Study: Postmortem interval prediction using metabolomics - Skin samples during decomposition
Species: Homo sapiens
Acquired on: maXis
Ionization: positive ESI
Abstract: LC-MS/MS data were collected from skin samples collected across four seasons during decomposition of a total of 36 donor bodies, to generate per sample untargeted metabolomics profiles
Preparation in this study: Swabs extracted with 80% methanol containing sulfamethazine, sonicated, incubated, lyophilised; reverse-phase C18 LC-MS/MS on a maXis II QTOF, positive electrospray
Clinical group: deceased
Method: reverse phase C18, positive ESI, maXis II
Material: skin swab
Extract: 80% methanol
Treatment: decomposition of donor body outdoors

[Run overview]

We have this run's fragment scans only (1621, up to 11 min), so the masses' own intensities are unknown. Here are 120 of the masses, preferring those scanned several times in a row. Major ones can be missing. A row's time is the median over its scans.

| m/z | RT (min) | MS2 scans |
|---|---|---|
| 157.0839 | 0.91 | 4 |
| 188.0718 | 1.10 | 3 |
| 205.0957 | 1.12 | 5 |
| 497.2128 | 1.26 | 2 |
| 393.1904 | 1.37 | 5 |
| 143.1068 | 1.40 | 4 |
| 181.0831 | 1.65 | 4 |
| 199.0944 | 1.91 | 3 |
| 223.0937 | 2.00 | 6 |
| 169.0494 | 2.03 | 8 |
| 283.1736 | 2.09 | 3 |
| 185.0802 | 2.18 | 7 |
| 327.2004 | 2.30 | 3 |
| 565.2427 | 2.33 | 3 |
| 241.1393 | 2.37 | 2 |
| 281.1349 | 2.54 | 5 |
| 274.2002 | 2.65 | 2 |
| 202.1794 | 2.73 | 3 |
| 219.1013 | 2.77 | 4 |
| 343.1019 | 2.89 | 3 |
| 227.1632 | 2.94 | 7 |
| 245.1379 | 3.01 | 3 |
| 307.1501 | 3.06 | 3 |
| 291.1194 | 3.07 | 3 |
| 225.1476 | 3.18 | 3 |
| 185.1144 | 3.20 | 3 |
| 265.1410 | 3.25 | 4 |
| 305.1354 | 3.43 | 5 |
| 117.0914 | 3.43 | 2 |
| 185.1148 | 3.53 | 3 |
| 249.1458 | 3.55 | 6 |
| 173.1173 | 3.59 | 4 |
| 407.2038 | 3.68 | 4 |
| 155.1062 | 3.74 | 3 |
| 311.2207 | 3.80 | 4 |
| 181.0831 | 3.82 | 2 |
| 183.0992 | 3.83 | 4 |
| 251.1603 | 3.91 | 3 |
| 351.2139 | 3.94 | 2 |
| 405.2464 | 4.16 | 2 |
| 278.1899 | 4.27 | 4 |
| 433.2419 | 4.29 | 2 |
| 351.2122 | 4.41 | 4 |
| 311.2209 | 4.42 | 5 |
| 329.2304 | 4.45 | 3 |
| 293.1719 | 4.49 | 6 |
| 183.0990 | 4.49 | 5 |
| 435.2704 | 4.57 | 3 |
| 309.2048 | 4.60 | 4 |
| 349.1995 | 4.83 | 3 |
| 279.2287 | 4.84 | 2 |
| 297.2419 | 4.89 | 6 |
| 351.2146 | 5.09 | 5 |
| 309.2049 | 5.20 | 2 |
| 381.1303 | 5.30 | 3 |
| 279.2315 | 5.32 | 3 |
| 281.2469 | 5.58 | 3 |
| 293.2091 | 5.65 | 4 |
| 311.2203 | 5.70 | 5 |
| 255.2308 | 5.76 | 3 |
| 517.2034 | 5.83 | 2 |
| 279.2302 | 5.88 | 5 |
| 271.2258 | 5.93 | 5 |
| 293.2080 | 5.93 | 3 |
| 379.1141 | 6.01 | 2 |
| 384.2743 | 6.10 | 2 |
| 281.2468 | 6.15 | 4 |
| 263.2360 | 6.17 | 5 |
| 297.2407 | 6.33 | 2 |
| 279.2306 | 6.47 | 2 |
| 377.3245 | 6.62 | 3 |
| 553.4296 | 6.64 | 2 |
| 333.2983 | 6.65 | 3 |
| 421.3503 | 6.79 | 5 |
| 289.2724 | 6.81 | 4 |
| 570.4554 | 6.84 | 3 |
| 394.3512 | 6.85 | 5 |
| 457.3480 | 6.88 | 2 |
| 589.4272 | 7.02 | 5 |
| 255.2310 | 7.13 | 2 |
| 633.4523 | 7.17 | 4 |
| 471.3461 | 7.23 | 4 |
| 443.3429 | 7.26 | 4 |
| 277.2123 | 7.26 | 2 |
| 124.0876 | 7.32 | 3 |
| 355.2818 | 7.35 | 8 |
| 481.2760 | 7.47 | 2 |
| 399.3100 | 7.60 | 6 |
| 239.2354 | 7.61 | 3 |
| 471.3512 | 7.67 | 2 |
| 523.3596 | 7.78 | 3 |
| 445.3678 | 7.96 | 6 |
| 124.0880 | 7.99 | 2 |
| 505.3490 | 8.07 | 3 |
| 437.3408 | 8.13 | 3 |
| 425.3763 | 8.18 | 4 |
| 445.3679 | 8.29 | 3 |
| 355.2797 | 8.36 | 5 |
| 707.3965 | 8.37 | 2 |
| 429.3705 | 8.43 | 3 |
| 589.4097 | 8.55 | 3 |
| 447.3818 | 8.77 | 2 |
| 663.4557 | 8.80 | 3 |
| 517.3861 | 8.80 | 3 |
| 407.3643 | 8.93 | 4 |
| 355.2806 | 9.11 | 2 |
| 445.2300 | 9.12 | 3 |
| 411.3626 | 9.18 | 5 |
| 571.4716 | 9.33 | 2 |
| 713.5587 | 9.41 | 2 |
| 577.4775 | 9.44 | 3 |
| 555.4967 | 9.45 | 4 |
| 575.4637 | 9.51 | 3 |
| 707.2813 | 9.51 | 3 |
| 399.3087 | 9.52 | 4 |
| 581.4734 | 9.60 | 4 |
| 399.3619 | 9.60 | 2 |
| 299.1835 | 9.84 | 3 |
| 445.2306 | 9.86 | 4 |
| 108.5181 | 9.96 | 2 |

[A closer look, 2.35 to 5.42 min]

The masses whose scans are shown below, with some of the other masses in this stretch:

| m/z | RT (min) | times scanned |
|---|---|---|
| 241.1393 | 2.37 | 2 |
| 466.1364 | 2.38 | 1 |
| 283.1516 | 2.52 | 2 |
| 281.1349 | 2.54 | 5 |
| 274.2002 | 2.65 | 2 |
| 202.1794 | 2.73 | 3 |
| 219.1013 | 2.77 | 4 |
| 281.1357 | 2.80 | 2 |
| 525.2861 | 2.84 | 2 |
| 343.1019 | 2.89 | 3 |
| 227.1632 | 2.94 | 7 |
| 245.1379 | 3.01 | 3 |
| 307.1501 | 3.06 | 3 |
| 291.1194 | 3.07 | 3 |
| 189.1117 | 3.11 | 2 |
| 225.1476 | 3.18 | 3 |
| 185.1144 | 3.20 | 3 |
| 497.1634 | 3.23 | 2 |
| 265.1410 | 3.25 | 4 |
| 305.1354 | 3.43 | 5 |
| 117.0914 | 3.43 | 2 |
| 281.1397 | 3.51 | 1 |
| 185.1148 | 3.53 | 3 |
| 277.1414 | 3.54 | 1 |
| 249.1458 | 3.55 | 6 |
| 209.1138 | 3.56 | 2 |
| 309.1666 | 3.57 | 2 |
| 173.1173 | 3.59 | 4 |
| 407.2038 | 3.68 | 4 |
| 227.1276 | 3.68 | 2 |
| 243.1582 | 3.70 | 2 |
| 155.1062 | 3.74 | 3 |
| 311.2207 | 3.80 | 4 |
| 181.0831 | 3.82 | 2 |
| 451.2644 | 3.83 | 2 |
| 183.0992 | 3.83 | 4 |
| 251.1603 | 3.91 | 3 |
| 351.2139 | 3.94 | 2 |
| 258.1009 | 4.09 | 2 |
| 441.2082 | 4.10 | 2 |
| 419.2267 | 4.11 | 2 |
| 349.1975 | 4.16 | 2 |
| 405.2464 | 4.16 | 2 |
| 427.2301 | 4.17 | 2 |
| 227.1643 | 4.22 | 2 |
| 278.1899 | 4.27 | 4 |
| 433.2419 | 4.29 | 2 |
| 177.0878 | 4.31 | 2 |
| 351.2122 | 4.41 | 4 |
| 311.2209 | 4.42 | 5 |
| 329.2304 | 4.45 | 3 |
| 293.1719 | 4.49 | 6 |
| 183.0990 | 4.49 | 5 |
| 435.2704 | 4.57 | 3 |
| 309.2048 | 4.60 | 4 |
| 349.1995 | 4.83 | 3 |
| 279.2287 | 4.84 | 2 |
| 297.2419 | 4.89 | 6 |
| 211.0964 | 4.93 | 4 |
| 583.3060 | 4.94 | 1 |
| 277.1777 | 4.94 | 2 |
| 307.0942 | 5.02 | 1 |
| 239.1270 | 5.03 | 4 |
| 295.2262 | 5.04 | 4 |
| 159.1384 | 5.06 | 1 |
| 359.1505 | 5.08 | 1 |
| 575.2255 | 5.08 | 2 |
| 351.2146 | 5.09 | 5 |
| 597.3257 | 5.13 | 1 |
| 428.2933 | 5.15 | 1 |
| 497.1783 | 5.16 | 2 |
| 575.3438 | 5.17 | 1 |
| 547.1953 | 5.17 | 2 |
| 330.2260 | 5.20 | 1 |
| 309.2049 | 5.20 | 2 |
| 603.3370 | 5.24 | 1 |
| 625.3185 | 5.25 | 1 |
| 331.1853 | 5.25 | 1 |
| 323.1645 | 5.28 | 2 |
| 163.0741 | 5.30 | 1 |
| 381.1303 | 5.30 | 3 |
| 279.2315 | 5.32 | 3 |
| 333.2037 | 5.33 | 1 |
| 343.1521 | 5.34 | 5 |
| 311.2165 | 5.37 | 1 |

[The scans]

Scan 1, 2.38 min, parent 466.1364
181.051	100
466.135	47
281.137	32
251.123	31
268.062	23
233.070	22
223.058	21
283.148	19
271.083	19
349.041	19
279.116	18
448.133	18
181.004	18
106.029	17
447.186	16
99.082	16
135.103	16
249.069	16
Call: Small ions: 99.082 C6H11O+. No formula scored well. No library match.

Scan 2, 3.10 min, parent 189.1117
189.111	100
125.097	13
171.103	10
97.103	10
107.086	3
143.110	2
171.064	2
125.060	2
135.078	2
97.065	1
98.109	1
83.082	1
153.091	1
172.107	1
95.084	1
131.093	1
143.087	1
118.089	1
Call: Azelaic acid, C9H16O4, [M+H]+, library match (level 2). SMILES O=C(O)CCCCCCCC(=O)O. Compound class: Fatty Acyls.
Peak assignments:
97.103 C7H13+ (C2H4O4 lost)
107.086 C8H11+
125.097 C8H13O+ (CH2O2 + H2O lost)
153.091 C9H13O2+ (2 H2O lost)
171.103 C9H15O3+ (H2O lost)
189.111 precursor

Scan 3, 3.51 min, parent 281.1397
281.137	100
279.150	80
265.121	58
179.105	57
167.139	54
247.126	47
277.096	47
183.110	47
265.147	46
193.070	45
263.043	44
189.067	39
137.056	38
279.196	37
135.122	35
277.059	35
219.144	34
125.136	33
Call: No formula scored well. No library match.

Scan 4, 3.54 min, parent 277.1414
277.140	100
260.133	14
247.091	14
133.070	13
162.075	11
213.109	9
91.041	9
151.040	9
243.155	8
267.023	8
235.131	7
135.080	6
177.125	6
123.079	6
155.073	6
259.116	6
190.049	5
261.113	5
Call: Losses from the precursor: H2S to 243.155, C2H2O to 235.131. No formula scored well. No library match.

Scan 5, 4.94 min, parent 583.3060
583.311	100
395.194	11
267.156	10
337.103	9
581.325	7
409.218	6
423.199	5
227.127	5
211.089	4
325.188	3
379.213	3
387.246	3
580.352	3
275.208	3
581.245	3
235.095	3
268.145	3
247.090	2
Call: Composition C28H48NaO11+; not identified further. This ion alone may not settle the call.

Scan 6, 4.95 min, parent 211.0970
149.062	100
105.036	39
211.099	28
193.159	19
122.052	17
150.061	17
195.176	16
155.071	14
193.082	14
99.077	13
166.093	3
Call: Composition C11H15O4+; not identified further. A better scan would help confirm this. Some main peaks are unassigned, so the spectrum may be mixed.

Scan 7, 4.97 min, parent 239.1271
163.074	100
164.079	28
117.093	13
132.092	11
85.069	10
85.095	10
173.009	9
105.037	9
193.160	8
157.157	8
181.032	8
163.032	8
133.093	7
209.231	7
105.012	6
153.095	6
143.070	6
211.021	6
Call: Ion formula probably C13H19O4+.
Structure candidates for C13H18O4 [M+H]+, most likely first:
7% 1-(2-hydroxypropoxy)propan-2-yl benzoate, CC(O)COCC(C)OC(=O)c1ccccc1
4% 1-(1-hydroxypropan-2-yloxy)propan-2-yl benzoate, CC(CO)OCC(C)OC(=O)c1ccccc1
89% other
Peak assignments:
143.070 C7H11O3+ (C6H8O lost)
163.074 C10H11O2+ (C3H8O2 lost)

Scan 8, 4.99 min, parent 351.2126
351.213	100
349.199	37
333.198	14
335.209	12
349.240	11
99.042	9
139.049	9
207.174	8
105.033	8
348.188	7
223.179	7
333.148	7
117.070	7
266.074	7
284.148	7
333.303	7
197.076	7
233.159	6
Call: Ion formula probably C20H31O5+. A better scan would help confirm this.

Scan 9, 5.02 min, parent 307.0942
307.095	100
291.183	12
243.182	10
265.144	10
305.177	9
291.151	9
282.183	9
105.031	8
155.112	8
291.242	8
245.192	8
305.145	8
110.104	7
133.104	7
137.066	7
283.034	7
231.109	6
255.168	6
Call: Ion formula probably C17H16NaO4+. This ion alone may not settle the call.

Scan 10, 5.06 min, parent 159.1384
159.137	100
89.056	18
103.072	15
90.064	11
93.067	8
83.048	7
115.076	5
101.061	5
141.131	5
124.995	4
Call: Composition C9H19O2+; not identified further. A better scan would help confirm this.

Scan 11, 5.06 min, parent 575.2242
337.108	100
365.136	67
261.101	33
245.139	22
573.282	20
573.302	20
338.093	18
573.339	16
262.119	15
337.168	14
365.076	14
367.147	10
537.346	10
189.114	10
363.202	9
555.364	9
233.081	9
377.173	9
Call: C31H36NaO9+; most likely C31H36O9 as [M+Na]+. No structure assigned. A better scan would help confirm this.
Peak assignments:
189.114 C9H17O4+
245.139 C12H21O5+
337.168 C18H25O6+

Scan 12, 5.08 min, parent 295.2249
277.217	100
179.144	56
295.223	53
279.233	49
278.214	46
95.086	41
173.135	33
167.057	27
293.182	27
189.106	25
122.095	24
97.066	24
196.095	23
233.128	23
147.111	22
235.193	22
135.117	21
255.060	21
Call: Losses from the precursor: H2O to 277.217. Formula candidates: C18H31O3+, score 0.75. Assuming C18H31O3+: peaks explained: 277.217 C18H29O2+, 179.144 C12H19O+, 135.117 C10H15+, 97.066 C6H9O+, 95.086 C7H11+. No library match.

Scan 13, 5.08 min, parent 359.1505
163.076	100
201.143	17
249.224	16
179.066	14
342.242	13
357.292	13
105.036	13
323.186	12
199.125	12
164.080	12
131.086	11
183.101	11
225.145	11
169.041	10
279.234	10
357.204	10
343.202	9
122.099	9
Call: Composition C20H23O6+; not identified further. A better scan would help confirm this.

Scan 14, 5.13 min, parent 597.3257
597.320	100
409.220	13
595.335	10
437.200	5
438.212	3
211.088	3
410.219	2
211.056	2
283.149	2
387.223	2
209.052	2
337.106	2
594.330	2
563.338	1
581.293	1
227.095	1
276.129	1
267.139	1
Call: Ion formula probably C29H50NaO11+.
Peak assignments:
267.139 C18H19O2+
387.223 C16H35O10+
581.293 C28H46NaO11+ (CH4 lost)
597.320 precursor

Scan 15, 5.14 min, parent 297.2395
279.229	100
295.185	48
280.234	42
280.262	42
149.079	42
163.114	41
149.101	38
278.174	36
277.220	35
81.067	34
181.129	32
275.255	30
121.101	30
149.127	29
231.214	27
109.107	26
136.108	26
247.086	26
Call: Ion formula probably C18H33O3+. A better scan would help confirm this. Some main peaks are unassigned, so the spectrum may be mixed.

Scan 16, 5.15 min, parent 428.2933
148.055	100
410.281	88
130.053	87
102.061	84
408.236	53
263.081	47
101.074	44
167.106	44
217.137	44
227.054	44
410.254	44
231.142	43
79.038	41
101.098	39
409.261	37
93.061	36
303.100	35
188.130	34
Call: Losses from the precursor: H2O to 410.281. Small ions: 79.038 C2H7O3+. No formula scored well. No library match.

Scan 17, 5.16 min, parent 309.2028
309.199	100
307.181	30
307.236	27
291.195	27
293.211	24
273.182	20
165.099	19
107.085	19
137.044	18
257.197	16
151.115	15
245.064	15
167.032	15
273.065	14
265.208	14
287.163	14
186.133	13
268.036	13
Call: Losses from the precursor: H2O to 291.195, 2 H2O to 273.182. No formula scored well. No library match.

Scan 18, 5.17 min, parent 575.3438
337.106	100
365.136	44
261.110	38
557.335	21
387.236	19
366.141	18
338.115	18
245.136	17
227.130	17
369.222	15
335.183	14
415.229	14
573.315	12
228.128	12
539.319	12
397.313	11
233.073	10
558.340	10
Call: Ion formula probably C29H51O11+. A better scan would help confirm this. Some main peaks are unassigned, so the spectrum may be mixed.

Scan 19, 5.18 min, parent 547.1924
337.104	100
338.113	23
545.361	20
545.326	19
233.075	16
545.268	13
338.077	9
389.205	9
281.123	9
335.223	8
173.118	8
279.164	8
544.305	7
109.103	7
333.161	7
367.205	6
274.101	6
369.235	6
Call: Small ions: 109.103 C8H13+. No formula scored well. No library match.

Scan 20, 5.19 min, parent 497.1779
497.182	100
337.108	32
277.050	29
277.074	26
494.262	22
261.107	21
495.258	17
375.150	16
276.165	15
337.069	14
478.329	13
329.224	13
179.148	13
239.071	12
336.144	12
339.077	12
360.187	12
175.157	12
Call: Ion formula probably C25H30NaO9+. A better scan would help confirm this.

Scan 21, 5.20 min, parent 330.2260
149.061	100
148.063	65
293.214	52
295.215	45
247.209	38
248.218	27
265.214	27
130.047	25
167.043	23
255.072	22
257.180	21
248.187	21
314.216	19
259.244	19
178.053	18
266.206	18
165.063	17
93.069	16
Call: Ion formula probably C17H32NO5+. Some main peaks are unassigned, so the spectrum may be mixed.

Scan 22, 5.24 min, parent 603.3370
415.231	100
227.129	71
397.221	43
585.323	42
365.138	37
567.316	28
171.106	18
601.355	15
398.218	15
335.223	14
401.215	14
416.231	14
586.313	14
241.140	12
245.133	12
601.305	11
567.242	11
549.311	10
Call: Ion formula probably C30H51O12+.
Peak assignments:
227.129 C12H19O4+
245.133 C19H17+
335.223 C20H31O4+
397.221 C21H33O7+
401.215 C20H33O8+
415.231 C21H35O8+
549.311 C30H45O9+ (3 H2O lost)
567.316 C30H47O10+ (2 H2O lost)
585.323 C30H49O11+ (H2O lost)

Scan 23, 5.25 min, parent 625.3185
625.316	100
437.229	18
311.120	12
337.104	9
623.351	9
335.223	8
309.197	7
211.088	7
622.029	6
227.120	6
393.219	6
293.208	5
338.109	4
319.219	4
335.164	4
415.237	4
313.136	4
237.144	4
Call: Ion formula probably C30H50NaO12+.
Peak assignments:
237.144 C12H22NaO3+
335.223 C20H31O4+
415.237 C21H35O8+
437.229 C27H33O5+
625.316 precursor

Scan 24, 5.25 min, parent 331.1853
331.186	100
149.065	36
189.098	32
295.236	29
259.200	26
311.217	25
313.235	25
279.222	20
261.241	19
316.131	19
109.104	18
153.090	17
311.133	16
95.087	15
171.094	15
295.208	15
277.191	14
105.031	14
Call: Ion formula probably C18H28NaO4+. This ion alone may not settle the call. Some main peaks are unassigned, so the spectrum may be mixed.

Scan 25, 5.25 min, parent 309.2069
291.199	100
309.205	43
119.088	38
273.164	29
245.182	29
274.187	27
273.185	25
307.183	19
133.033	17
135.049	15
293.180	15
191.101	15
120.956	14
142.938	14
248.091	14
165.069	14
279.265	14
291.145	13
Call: Ion formula probably C18H29O4+. A better scan would help confirm this. Some main peaks are unassigned, so the spectrum may be mixed.

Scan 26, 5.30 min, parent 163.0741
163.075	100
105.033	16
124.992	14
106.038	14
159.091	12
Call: Composition C10H11O2+; not identified further. A better scan would help confirm this.

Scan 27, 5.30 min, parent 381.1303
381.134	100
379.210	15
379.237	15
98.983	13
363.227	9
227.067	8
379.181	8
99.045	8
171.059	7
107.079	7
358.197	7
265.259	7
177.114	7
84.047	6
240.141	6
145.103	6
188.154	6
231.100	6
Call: Ion formula probably C20H22NaO6+. This ion alone may not settle the call.

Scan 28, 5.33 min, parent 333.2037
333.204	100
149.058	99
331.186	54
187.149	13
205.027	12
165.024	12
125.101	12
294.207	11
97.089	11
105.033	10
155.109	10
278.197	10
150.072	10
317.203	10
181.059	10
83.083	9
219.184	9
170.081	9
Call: Ion formula probably C20H29O4+. A better scan would help confirm this. Some main peaks are unassigned, so the spectrum may be mixed.

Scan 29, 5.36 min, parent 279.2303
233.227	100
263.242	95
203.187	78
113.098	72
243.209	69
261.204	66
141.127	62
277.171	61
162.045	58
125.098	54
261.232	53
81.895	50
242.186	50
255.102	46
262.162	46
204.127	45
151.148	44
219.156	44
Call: Losses from the precursor: 2 H2O to 243.209, CH2O2 to 233.227. No formula scored well. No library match.

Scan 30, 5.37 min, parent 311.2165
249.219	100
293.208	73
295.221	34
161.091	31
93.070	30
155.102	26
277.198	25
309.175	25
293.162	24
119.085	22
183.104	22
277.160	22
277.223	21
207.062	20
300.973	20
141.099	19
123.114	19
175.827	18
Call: Losses from the precursor: H2O to 293.208. Formula candidates: C13H31N2O6+, score 0.10. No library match.

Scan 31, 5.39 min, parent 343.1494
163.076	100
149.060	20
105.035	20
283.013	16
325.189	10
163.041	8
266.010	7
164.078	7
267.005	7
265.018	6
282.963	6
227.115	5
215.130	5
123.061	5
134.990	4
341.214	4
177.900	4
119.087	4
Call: Tentatively Di(propylene glycol) dibenzoate, CC(COCC(C)OC(=O)c1ccccc1)OC(=O)c1ccccc1 or a related isomer (C20H22O5, [M+H]+). A better scan would help confirm this.
Structure candidates for C20H22O5 [M+H]+, most likely first:
28% Di(propylene glycol) dibenzoate, CC(COCC(C)OC(=O)c1ccccc1)OC(=O)c1ccccc1
19% 2-(2-benzoyloxypropoxy)propyl benzoate, CC(COC(=O)c1ccccc1)OCC(C)OC(=O)c1ccccc1
7% 3-(3-benzoyloxypropoxy)propyl benzoate, O=C(OCCCOCCCOC(=O)c1ccccc1)c1ccccc1
3% 3-(2-benzoyloxypropoxy)propyl benzoate, CC(COCCCOC(=O)c1ccccc1)OC(=O)c1ccccc1
43% other
Peak assignments:
105.035 C7H5O+
149.060 C9H9O2+
163.041 C9H7O3+
163.076 C10H11O2+

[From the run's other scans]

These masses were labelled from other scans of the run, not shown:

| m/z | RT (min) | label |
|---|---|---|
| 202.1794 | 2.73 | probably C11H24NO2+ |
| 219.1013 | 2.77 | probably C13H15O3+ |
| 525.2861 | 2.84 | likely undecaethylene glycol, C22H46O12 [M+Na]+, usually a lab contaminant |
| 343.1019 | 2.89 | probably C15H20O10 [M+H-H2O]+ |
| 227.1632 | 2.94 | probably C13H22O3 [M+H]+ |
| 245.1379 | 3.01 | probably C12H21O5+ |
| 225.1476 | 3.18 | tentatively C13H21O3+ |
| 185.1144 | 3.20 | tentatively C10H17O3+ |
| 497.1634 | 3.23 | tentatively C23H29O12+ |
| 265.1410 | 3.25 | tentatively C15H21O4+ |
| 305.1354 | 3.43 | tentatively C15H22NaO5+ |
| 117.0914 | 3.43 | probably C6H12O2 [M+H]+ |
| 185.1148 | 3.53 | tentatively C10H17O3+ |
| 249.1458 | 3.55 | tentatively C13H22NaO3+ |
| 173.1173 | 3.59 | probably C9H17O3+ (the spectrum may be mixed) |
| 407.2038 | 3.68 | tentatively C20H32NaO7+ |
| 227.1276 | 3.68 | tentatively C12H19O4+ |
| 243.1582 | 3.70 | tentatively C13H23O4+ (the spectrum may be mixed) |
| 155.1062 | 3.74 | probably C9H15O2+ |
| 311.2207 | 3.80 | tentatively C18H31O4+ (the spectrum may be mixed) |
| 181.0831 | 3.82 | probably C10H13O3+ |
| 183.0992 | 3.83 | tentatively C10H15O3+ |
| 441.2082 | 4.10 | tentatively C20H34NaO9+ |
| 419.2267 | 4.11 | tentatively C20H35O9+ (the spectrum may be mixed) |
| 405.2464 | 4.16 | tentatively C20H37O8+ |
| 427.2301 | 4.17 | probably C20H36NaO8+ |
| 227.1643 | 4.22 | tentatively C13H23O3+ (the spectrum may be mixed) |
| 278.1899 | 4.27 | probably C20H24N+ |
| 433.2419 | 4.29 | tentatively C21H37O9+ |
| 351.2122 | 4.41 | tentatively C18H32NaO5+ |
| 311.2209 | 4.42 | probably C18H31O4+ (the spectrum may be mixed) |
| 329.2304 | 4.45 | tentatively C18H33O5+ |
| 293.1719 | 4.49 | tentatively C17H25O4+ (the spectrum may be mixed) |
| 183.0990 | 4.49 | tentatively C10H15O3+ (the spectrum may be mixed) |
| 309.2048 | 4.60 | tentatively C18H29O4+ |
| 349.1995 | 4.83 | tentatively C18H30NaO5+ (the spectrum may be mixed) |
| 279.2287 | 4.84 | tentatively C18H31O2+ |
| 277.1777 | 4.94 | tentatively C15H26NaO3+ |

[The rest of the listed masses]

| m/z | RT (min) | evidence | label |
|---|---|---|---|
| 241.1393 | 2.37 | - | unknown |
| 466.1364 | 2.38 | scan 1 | unknown |
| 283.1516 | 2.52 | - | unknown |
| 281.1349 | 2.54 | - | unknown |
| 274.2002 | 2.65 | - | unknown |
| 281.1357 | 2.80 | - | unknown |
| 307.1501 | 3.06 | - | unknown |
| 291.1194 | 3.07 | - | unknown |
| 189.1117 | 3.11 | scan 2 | putatively Azelaic acid, C9H16O4 [M+H]+ |
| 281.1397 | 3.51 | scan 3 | unknown |
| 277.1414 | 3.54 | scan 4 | unknown |
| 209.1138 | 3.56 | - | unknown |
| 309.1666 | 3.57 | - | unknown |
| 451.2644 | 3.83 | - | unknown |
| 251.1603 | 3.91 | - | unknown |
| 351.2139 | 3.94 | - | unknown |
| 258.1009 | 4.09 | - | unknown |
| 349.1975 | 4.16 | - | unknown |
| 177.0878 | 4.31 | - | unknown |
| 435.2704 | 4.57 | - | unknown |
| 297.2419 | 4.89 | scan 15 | tentatively C18H33O3+ (the spectrum may be mixed) |
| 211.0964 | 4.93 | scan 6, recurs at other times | probably C11H15O4+ (the spectrum may be mixed) (perhaps background, or a peak's tail) |
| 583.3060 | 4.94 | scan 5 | probably C28H48NaO11+ |
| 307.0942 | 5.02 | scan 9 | tentatively C17H16NaO4+ |
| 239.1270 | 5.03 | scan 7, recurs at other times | tentatively C13H19O4+ (perhaps background, or a peak's tail) |
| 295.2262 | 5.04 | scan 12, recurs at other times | unknown (perhaps background, or a peak's tail) |
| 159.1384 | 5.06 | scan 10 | probably C9H19O2+ |
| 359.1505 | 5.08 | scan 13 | probably C20H23O6+ |
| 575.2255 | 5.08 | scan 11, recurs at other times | probably C31H36O9 [M+Na]+ (perhaps background, or a peak's tail) |
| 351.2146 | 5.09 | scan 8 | tentatively C20H31O5+ |
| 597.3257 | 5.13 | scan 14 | tentatively C29H50NaO11+ |
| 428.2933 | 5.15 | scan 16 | unknown |
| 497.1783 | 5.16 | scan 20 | tentatively C25H30NaO9+ |
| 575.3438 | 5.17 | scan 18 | tentatively C29H51O11+ (the spectrum may be mixed) |
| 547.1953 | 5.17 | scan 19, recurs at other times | unknown (perhaps background, or a peak's tail) |
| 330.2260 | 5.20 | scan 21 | tentatively C17H32NO5+ (the spectrum may be mixed) |
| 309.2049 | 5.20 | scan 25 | tentatively C18H29O4+ (the spectrum may be mixed) |
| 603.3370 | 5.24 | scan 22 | tentatively C30H51O12+ |
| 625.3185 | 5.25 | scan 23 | tentatively C30H50NaO12+ |
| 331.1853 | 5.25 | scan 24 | tentatively C18H28NaO4+ (the spectrum may be mixed) |
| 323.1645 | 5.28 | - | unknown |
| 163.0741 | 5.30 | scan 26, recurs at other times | probably C10H11O2+ (perhaps background, or a peak's tail) |
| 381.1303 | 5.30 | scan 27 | tentatively C20H22NaO6+ |
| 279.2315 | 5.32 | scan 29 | unknown |
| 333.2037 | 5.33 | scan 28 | tentatively C20H29O4+ (the spectrum may be mixed) |
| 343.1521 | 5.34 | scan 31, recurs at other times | tentatively Di(propylene glycol) dibenzoate or an isomer, C20H22O5 [M+H]+, usually a lab contaminant (perhaps background, or a peak's tail) |
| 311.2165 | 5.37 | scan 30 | unknown |